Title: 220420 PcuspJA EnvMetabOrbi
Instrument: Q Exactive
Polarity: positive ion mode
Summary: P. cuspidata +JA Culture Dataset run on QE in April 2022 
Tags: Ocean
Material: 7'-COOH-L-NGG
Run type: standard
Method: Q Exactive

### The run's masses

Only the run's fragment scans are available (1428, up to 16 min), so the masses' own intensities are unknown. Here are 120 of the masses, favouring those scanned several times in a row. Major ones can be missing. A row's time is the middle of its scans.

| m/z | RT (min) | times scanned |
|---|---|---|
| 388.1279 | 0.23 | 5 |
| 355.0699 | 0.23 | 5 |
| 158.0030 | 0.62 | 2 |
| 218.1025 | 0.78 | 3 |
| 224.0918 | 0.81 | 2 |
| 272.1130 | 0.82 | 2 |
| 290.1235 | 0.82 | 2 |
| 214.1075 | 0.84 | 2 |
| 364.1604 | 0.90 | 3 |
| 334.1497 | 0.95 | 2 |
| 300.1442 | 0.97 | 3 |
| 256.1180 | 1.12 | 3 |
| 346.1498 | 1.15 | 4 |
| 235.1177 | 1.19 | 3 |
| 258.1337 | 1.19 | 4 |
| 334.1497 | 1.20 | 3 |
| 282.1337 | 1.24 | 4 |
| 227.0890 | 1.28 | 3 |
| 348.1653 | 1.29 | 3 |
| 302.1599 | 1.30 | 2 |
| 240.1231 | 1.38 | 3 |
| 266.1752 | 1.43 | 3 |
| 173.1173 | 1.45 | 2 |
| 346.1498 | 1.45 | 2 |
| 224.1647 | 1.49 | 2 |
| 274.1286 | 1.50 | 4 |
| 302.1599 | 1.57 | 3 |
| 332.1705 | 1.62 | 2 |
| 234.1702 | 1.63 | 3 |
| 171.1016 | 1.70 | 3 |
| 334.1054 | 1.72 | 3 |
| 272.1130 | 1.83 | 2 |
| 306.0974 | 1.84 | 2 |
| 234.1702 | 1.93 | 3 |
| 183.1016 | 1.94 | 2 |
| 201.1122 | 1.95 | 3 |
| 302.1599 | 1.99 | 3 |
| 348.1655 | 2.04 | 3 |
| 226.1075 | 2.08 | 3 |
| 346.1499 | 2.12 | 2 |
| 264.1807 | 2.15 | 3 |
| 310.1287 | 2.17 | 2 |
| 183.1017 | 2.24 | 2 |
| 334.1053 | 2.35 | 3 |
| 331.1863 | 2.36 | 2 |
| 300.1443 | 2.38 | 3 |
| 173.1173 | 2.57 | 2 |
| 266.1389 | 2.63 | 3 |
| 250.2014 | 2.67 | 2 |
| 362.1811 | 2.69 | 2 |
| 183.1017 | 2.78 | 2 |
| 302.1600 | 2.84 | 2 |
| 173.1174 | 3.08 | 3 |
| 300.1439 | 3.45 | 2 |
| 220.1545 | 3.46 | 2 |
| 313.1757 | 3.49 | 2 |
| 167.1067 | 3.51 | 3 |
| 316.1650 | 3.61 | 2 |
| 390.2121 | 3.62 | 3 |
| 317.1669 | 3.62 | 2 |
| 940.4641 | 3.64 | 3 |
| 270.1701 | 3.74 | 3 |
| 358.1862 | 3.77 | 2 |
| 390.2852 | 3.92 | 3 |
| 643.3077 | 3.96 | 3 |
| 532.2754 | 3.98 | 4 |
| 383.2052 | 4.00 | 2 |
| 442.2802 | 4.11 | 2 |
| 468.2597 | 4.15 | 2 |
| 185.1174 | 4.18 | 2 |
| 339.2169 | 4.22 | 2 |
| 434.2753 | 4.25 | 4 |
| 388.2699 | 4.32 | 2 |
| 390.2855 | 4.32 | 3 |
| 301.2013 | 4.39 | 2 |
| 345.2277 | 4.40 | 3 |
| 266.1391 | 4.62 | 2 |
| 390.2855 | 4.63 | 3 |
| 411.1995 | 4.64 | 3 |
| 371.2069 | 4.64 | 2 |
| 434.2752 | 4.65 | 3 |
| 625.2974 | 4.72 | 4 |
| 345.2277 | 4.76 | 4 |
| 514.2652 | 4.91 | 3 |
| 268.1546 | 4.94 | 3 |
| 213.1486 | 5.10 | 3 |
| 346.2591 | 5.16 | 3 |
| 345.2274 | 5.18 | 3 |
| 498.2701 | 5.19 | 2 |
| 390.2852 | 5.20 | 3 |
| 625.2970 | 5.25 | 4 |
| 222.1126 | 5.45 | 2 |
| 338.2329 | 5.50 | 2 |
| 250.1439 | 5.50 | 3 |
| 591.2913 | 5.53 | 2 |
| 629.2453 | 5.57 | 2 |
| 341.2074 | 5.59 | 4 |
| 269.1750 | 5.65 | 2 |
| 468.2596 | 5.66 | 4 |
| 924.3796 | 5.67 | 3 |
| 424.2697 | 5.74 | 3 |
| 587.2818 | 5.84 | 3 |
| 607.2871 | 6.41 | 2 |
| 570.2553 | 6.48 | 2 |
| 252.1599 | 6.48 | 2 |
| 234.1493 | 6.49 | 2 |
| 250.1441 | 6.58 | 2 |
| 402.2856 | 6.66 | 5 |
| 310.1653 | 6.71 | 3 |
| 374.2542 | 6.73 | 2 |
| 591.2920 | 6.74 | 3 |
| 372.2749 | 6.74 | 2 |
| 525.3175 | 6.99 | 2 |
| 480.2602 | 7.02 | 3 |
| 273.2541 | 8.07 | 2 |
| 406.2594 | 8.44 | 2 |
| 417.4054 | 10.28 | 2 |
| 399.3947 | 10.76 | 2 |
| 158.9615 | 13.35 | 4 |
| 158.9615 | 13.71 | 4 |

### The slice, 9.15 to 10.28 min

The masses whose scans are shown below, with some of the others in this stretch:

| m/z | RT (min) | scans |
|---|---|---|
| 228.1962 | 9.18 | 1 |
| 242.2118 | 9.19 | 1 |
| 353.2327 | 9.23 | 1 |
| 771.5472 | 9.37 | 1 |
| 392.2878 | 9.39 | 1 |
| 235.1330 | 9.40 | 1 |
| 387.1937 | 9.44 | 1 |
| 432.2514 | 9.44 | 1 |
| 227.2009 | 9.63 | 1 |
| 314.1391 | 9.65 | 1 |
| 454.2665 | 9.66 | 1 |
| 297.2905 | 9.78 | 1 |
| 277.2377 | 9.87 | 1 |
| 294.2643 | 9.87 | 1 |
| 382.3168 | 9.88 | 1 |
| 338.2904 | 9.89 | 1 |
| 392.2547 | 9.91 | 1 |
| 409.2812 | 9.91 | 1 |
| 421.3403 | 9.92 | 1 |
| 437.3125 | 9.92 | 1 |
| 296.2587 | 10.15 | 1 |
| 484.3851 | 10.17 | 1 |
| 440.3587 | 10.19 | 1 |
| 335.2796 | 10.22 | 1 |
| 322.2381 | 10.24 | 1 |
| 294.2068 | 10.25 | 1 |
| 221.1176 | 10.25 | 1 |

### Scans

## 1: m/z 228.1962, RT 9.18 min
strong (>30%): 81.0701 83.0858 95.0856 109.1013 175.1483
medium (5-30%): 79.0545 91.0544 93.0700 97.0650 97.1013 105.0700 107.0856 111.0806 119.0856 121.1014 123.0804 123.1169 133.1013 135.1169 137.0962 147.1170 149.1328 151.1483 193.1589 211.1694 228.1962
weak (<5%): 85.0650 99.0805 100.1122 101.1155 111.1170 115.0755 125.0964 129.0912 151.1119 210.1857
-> Ion formula C13H26NO2+; adduct and structure open. Estimated probability 1.00. Class: Fatty Acyls.
Peak assignments: m/z 79.0545 C6H7+; m/z 81.0701 C6H9+; m/z 83.0858 C6H11+; m/z 85.0650 C5H9O+; m/z 91.0544 C7H7+; m/z 93.0700 C7H9+; m/z 95.0856 C7H11+; m/z 97.0650 C6H9O+; m/z 97.1013 C7H13+; m/z 100.1122 C6H14N+; m/z 105.0700 C8H9+; m/z 107.0856 C8H11+; m/z 109.1013 C8H13+; m/z 111.0806 C7H11O+; m/z 111.1170 C8H15+; m/z 119.0856 C9H11+; m/z 123.0804 C8H11O+; m/z 123.1169 C9H15+; m/z 133.1013 C10H13+; m/z 135.1169 C10H15+; m/z 147.1170 C11H15+; m/z 149.1328 C11H17+; m/z 151.1119 C10H15O+; m/z 151.1483 C11H19+ (loss of C2H7NO2); m/z 175.1483 C13H19+ (loss of 2 H2O + NH3); m/z 193.1589 C13H21O+ (loss of H2O + NH3); m/z 211.1694 C13H23O2+ (loss of NH3); m/z 228.1962 C13H26NO2+ precursor

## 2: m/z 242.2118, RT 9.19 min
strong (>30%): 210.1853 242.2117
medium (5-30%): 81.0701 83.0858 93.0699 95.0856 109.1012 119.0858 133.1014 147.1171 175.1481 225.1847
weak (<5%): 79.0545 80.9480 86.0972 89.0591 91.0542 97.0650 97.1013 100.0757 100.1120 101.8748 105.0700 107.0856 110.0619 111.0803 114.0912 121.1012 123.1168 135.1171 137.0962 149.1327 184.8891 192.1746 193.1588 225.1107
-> Ion formula C14H28NO2+; adduct and structure open. Estimated probability 1.00.
Peak assignments: m/z 79.0545 C6H7+; m/z 81.0701 C6H9+; m/z 83.0858 C6H11+; m/z 91.0542 C7H7+; m/z 93.0699 C7H9+; m/z 95.0856 C7H11+; m/z 97.0650 C6H9O+; m/z 97.1013 C7H13+; m/z 100.0757 C5H10NO+; m/z 100.1120 C6H14N+; m/z 105.0700 C8H9+; m/z 107.0856 C8H11+; m/z 109.1012 C8H13+; m/z 111.0803 C7H11O+; m/z 114.0912 C6H12NO+; m/z 119.0858 C9H11+; m/z 123.1168 C9H15+; m/z 133.1014 C10H13+; m/z 147.1171 C11H15+; m/z 149.1327 C11H17+; m/z 175.1481 C13H19+; m/z 192.1746 C13H22N+; m/z 193.1588 C13H21O+; m/z 210.1853 C13H24NO+ (loss of CH4O); m/z 225.1847 C14H25O2+ (loss of NH3); m/z 242.2117 C14H28NO2+ precursor

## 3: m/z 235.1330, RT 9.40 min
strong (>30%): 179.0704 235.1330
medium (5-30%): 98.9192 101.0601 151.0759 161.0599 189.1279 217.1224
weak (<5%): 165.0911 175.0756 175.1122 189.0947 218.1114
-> Ion formula C14H19O3+; adduct and structure open. Estimated probability 1.00.
Peak assignments: m/z 101.0601 C5H9O2+; m/z 151.0759 C9H11O2+ (loss of C5H8O); m/z 161.0599 C10H9O2+ (loss of C4H10O); m/z 165.0911 C10H13O2+ (loss of C4H6O); m/z 175.0756 C11H11O2+ (loss of C3H8O); m/z 175.1122 C12H15O+ (loss of C2H4O2); m/z 179.0704 C10H11O3+ (loss of C4H8); m/z 189.1279 C13H17O+ (loss of CH2O2); m/z 217.1224 C14H17O2+ (loss of H2O); m/z 235.1330 C14H19O3+ precursor

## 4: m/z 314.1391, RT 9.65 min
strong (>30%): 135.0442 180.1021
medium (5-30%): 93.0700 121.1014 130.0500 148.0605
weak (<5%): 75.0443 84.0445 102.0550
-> Tentative composition C18H20NO4+. Estimated probability 0.77.
Peak assignments: m/z 84.0445 C4H6NO+; m/z 93.0700 C7H9+; m/z 102.0550 C4H8NO2+; m/z 130.0500 C5H8NO3+; m/z 135.0442 C8H7O2+; m/z 148.0605 C5H10NO4+; m/z 180.1021 C10H14NO2+

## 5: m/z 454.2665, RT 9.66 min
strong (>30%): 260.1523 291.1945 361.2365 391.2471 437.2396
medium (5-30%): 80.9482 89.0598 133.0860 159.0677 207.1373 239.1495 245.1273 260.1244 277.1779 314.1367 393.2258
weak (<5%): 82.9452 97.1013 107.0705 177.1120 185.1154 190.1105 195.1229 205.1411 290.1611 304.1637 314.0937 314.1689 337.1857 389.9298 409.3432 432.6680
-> Mass differences fit NH3 to 437.2396. Small ions: 133.0860 C6H13O3+, 89.0598 C4H9O2+. Commonly read as 133.0860 (polyethylene glycol unit), though other structures fit.

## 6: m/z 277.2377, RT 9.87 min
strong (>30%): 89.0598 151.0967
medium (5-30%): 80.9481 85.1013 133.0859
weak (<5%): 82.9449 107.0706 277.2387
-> Likely 2-[2-(2-nonoxyethoxy)ethoxy]ethanol, CCCCCCCCCOCCOCCOCCO (C15H32O4, [M+H]+). Estimated probability 0.74. Class: Organooxygen compounds.
Peak assignments: m/z 85.1013 C6H13+ from *CCCCCC; m/z 107.0706 C4H11O3+ from *OCCOCCO; m/z 151.0967 C6H15O4+ from *OCCOCCOCCO; m/z 277.2387 C15H33O4+ precursor
Candidates for C15H32O4 [M+H]+, with the chance of each: 2-[2-(2-nonoxyethoxy)ethoxy]ethanol, CCCCCCCCCOCCOCCOCCO: 74%; 2-[2-[2-(2-methyloctoxy)ethoxy]ethoxy]ethanol, CCCCCCC(C)COCCOCCOCCO: 3%; other: 23%

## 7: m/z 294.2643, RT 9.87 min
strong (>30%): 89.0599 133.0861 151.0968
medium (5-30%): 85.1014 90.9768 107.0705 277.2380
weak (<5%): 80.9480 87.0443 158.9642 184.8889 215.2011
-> Appears at about the same time as scan 6, and the two masses fit one molecule, C15H32O4, as [M+H]+ there and [M+NH4]+ here. So this ion is probably C15H36NO4+.
Peak assignments: m/z 85.1014 C6H13+; m/z 107.0705 C4H11O3+; m/z 151.0968 C6H15O4+; m/z 215.2011 C13H27O2+; m/z 277.2380 C15H33O4+ (loss of NH3)
Candidates for C15H32O4 [M+NH4]+, with the chance of each: 2-[2-(2-nonoxyethoxy)ethoxy]ethanol, CCCCCCCCCOCCOCCOCCO: 45%; 2-[2-[2-(7-methyloctoxy)ethoxy]ethoxy]ethanol, CC(C)CCCCCCOCCOCCOCCO: 4%; other: 51%

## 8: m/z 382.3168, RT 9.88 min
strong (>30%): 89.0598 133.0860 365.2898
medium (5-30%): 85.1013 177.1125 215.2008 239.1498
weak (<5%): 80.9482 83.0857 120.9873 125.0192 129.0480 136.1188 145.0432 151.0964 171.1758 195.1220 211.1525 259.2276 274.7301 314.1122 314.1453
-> Ion C19H44NO6+, likely [M+NH4]+ of C19H40O6; structure open. Estimated probability 0.99. Class: Organooxygen compounds.
Peak assignments: m/z 85.1013 C6H13+; m/z 89.0598 C4H9O2+; m/z 133.0860 C6H13O3+; m/z 177.1125 C8H17O4+; m/z 195.1220 C8H19O5+; m/z 239.1498 C10H23O6+; m/z 365.2898 C19H41O6+ (loss of NH3)

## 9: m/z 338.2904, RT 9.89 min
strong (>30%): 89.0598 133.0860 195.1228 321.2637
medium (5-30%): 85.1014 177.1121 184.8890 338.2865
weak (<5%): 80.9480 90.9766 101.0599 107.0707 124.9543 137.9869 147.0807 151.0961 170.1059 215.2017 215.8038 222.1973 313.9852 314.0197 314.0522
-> Ion C17H40NO5+, likely [M+NH4]+ of C17H36O5; structure open. Estimated probability 0.99. Class: Organooxygen compounds.
Peak assignments: m/z 85.1014 C6H13+; m/z 107.0707 C4H11O3+; m/z 151.0961 C6H15O4+; m/z 195.1228 C8H19O5+; m/z 321.2637 C17H37O5+ (loss of NH3); m/z 338.2865 C17H40NO5+ precursor
Candidates for C17H36O5 [M+NH4]+, with the chance of each: 2-[2-[2-(2-nonoxyethoxy)ethoxy]ethoxy]ethanol, CCCCCCCCCOCCOCCOCCOCCO: 34%; 2-[2-[2-[2-(7-methyloctoxy)ethoxy]ethoxy]ethoxy]ethanol, CC(C)CCCCCCOCCOCCOCCOCCO: 6%; other: 60%

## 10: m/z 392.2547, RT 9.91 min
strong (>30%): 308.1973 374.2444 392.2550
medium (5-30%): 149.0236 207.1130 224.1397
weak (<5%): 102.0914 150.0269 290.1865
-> Ion formula C21H34N3O4+; adduct and structure open. Estimated probability 1.00. Class: Benzene and substituted derivatives.
Peak assignments: m/z 149.0236 C8H5O3+; m/z 207.1130 C11H15N2O2+; m/z 224.1397 C11H18N3O2+; m/z 290.1865 C16H24N3O2+; m/z 308.1973 C16H26N3O3+ (loss of C5H8O); m/z 374.2444 C21H32N3O3+ (loss of H2O); m/z 392.2550 C21H34N3O4+ precursor

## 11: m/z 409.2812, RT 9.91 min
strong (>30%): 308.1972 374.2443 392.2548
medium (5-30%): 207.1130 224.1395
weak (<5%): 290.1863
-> Tentative composition C21H37N4O4+. Estimated probability 0.89.
Peak assignments: m/z 207.1130 C11H15N2O2+; m/z 224.1395 C11H18N3O2+; m/z 308.1972 C16H26N3O3+; m/z 374.2443 C21H32N3O3+ (loss of H2O + NH3); m/z 392.2548 C21H34N3O4+ (loss of NH3)

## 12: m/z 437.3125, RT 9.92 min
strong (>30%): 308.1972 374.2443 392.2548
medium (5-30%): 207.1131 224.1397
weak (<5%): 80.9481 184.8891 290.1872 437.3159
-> Tentative composition C23H41N4O4+. Estimated probability 0.54.
Peak assignments: m/z 207.1131 C11H15N2O2+; m/z 224.1397 C11H18N3O2+; m/z 308.1972 C16H26N3O3+; m/z 374.2443 C21H32N3O3+; m/z 392.2548 C21H34N3O4+ (loss of C2H7N); m/z 437.3159 C23H41N4O4+ precursor

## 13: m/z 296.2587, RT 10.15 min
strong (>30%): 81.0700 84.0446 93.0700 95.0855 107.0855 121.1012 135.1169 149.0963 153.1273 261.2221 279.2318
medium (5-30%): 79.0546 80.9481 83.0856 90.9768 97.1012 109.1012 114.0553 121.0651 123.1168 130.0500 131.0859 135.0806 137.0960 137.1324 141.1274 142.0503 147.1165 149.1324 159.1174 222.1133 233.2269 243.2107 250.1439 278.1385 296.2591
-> Tentative composition C18H34NO2+. Estimated probability 0.79.
Peak assignments: m/z 79.0546 C6H7+; m/z 81.0700 C6H9+; m/z 83.0856 C6H11+; m/z 84.0446 C4H6NO+; m/z 93.0700 C7H9+; m/z 95.0855 C7H11+; m/z 97.1012 C7H13+; m/z 107.0855 C8H11+; m/z 109.1012 C8H13+; m/z 114.0553 C5H8NO2+; m/z 121.0651 C8H9O+; m/z 123.1168 C9H15+; m/z 131.0859 C10H11+; m/z 135.0806 C9H11O+; m/z 135.1169 C10H15+; m/z 137.1324 C10H17+; m/z 141.1274 C9H17O+; m/z 147.1165 C11H15+; m/z 149.0963 C10H13O+; m/z 149.1324 C11H17+; m/z 153.1273 C10H17O+; m/z 159.1174 C12H15+; m/z 233.2269 C17H29+ (loss of CH5NO2); m/z 243.2107 C18H27+ (loss of 2 H2O + NH3); m/z 261.2221 C18H29O+ (loss of H2O + NH3); m/z 279.2318 C18H31O2+ (loss of NH3); m/z 296.2591 C18H34NO2+ precursor

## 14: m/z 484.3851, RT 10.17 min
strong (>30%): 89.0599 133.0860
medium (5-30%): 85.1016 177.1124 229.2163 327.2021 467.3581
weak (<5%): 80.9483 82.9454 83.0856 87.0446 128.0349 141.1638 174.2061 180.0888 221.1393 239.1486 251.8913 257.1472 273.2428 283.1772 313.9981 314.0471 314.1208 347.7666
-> Tentatively CCCCCCCCCCOCCOCCOCCOCCOCCOCCOCCO or a related isomer (C24H50O8, [M+NH4]+). Estimated probability 0.64. Class: Organooxygen compounds.
Peak assignments: m/z 85.1016 C6H13+; m/z 89.0599 C4H9O2+; m/z 133.0860 C6H13O3+; m/z 177.1124 C8H17O4+; m/z 229.2163 C14H29O2+; m/z 327.2021 C14H31O8+; m/z 467.3581 C24H51O8+ (loss of NH3)

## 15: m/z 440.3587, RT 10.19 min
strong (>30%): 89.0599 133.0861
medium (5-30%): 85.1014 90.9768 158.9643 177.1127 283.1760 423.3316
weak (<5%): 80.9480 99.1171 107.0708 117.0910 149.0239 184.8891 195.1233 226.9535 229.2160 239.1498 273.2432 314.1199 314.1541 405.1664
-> Ion C22H50NO7+, likely [M+NH4]+ of C22H46O7; structure open. Estimated probability 0.97. Class: Organooxygen compounds.
Peak assignments: m/z 85.1014 C6H13+; m/z 89.0599 C4H9O2+; m/z 133.0861 C6H13O3+; m/z 177.1127 C8H17O4+; m/z 229.2160 C14H29O2+; m/z 283.1760 C12H27O7+; m/z 423.3316 C22H47O7+ (loss of NH3)
Candidates for C22H46O7 [M+NH4]+, with the chance of each: CCCCCCCCCCOCCOCCOCCOCCOCCOCCO: 45%; CC(C)CCCCCCCOCCOCCOCCOCCOCCOCCO: 6%; other: 49%

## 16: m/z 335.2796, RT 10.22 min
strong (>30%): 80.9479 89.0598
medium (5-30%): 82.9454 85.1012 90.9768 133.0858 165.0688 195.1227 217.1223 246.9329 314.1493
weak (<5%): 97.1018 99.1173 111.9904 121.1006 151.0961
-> Ion C18H39O5+, likely [M+H]+ of C18H38O5; structure open. Estimated probability 0.94. Class: Organooxygen compounds.
Peak assignments: m/z 85.1012 C6H13+; m/z 97.1018 C7H13+; m/z 99.1173 C7H15+; m/z 151.0961 C6H15O4+; m/z 195.1227 C8H19O5+
Candidates for C18H38O5 [M+H]+, with the chance of each: 2-[2-[2-(2-decoxyethoxy)ethoxy]ethoxy]ethanol, CCCCCCCCCCOCCOCCOCCOCCO: 44%; 2-[2-[2-[2-(8-methylnonoxy)ethoxy]ethoxy]ethoxy]ethanol, CC(C)CCCCCCCOCCOCCOCCOCCO: 4%; 2-[2-[2-[2-(3-methylnonoxy)ethoxy]ethoxy]ethoxy]ethanol, CCCCCCC(C)CCOCCOCCOCCOCCO: 3%; other: 49%

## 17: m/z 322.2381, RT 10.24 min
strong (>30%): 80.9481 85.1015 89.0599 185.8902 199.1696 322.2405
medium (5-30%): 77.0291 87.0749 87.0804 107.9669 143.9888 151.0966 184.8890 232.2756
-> Small ions: 89.0599 C4H9O2+, 87.0804 C5H11O+, 85.1015 C6H13+. Commonly read as 89.0599 (polyethylene glycol unit), though other structures fit.

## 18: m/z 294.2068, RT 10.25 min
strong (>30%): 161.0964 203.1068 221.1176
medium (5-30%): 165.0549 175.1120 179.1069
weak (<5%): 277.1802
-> Ion formula C17H28NO3+; adduct and structure open. Estimated probability 1.00. Class: Benzene and substituted derivatives.
Peak assignments: m/z 161.0964 C11H13O+; m/z 165.0549 C9H9O3+; m/z 175.1120 C12H15O+; m/z 179.1069 C11H15O2+; m/z 221.1176 C13H17O3+ (loss of C4H11N)

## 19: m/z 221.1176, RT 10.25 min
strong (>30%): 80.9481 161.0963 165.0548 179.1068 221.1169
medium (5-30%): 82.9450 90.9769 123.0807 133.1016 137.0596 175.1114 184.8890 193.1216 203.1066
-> Ion C13H17O3+, likely [M+H]+ of C13H16O3; structure open. Estimated probability 0.76.
Peak assignments: m/z 123.0807 C8H11O+ (loss of C5H6O2); m/z 133.1016 C10H13+ (loss of C3H4O3); m/z 137.0596 C8H9O2+ (loss of C5H8O); m/z 161.0963 C11H13O+ (loss of C2H4O2); m/z 165.0548 C9H9O3+ (loss of C4H8); m/z 175.1114 C12H15O+ (loss of CH2O2); m/z 179.1068 C11H15O2+ (loss of C2H2O); m/z 193.1216 C12H17O2+ (loss of CO); m/z 203.1066 C13H15O2+ (loss of H2O); m/z 221.1169 C13H17O3+ precursor

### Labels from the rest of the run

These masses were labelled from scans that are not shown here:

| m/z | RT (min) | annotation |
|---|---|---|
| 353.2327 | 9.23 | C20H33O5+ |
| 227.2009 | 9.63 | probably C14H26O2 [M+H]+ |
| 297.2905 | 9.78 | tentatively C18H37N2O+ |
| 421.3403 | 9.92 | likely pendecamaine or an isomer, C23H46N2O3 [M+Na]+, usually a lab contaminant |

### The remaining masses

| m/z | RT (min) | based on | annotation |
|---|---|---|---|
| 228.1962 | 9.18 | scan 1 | C13H26NO2+ |
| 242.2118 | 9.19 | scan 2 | C14H28NO2+ |
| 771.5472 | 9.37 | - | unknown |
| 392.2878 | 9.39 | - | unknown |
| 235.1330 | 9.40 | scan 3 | C14H19O3+ |
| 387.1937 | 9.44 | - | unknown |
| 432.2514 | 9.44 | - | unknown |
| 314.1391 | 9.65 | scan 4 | tentatively C18H20NO4+ |
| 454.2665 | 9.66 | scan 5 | unknown |
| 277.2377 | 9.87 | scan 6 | likely 2-[2-(2-nonoxyethoxy)ethoxy]ethanol, C15H32O4 [M+H]+, usually a lab contaminant |
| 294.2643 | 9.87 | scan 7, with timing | probably [M+NH4]+ of the molecule that gives 277.2377 (likely 2-[2-(2-nonoxyethoxy)ethoxy]ethanol), usually a lab contaminant |
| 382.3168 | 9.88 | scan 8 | probably C19H40O6 [M+NH4]+ |
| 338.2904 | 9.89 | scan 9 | probably C17H36O5 [M+NH4]+ |
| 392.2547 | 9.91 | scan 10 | C21H34N3O4+ |
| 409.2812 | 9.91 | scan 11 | tentatively C21H37N4O4+ |
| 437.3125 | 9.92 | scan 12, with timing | tentatively C23H41N4O4+, though it may just be [M+K]+ of the molecule that gives 421.3403 (likely pendecamaine or an isomer), usually a lab contaminant |
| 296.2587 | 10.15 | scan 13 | tentatively C18H34NO2+ |
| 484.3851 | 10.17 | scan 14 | tentatively CCCCCCCCCCOCCOCCOCCOCCOCCOCCOCCO or an isomer, C24H50O8 [M+NH4]+, usually a lab contaminant |
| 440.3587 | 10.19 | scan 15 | probably C22H46O7 [M+NH4]+ |
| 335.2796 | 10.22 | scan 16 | probably C18H38O5 [M+H]+ |
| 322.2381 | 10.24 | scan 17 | unknown |
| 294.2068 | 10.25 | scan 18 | C17H28NO3+ |
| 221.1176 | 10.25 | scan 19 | probably C13H16O3 [M+H]+ |

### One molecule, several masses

- At 9.87 min, 2 masses probably come from one molecule, likely 2-[2-(2-nonoxyethoxy)ethoxy]ethanol (C15H32O4), usually a lab contaminant: 277.2377 [M+H]+ and 294.2643 [M+NH4]+.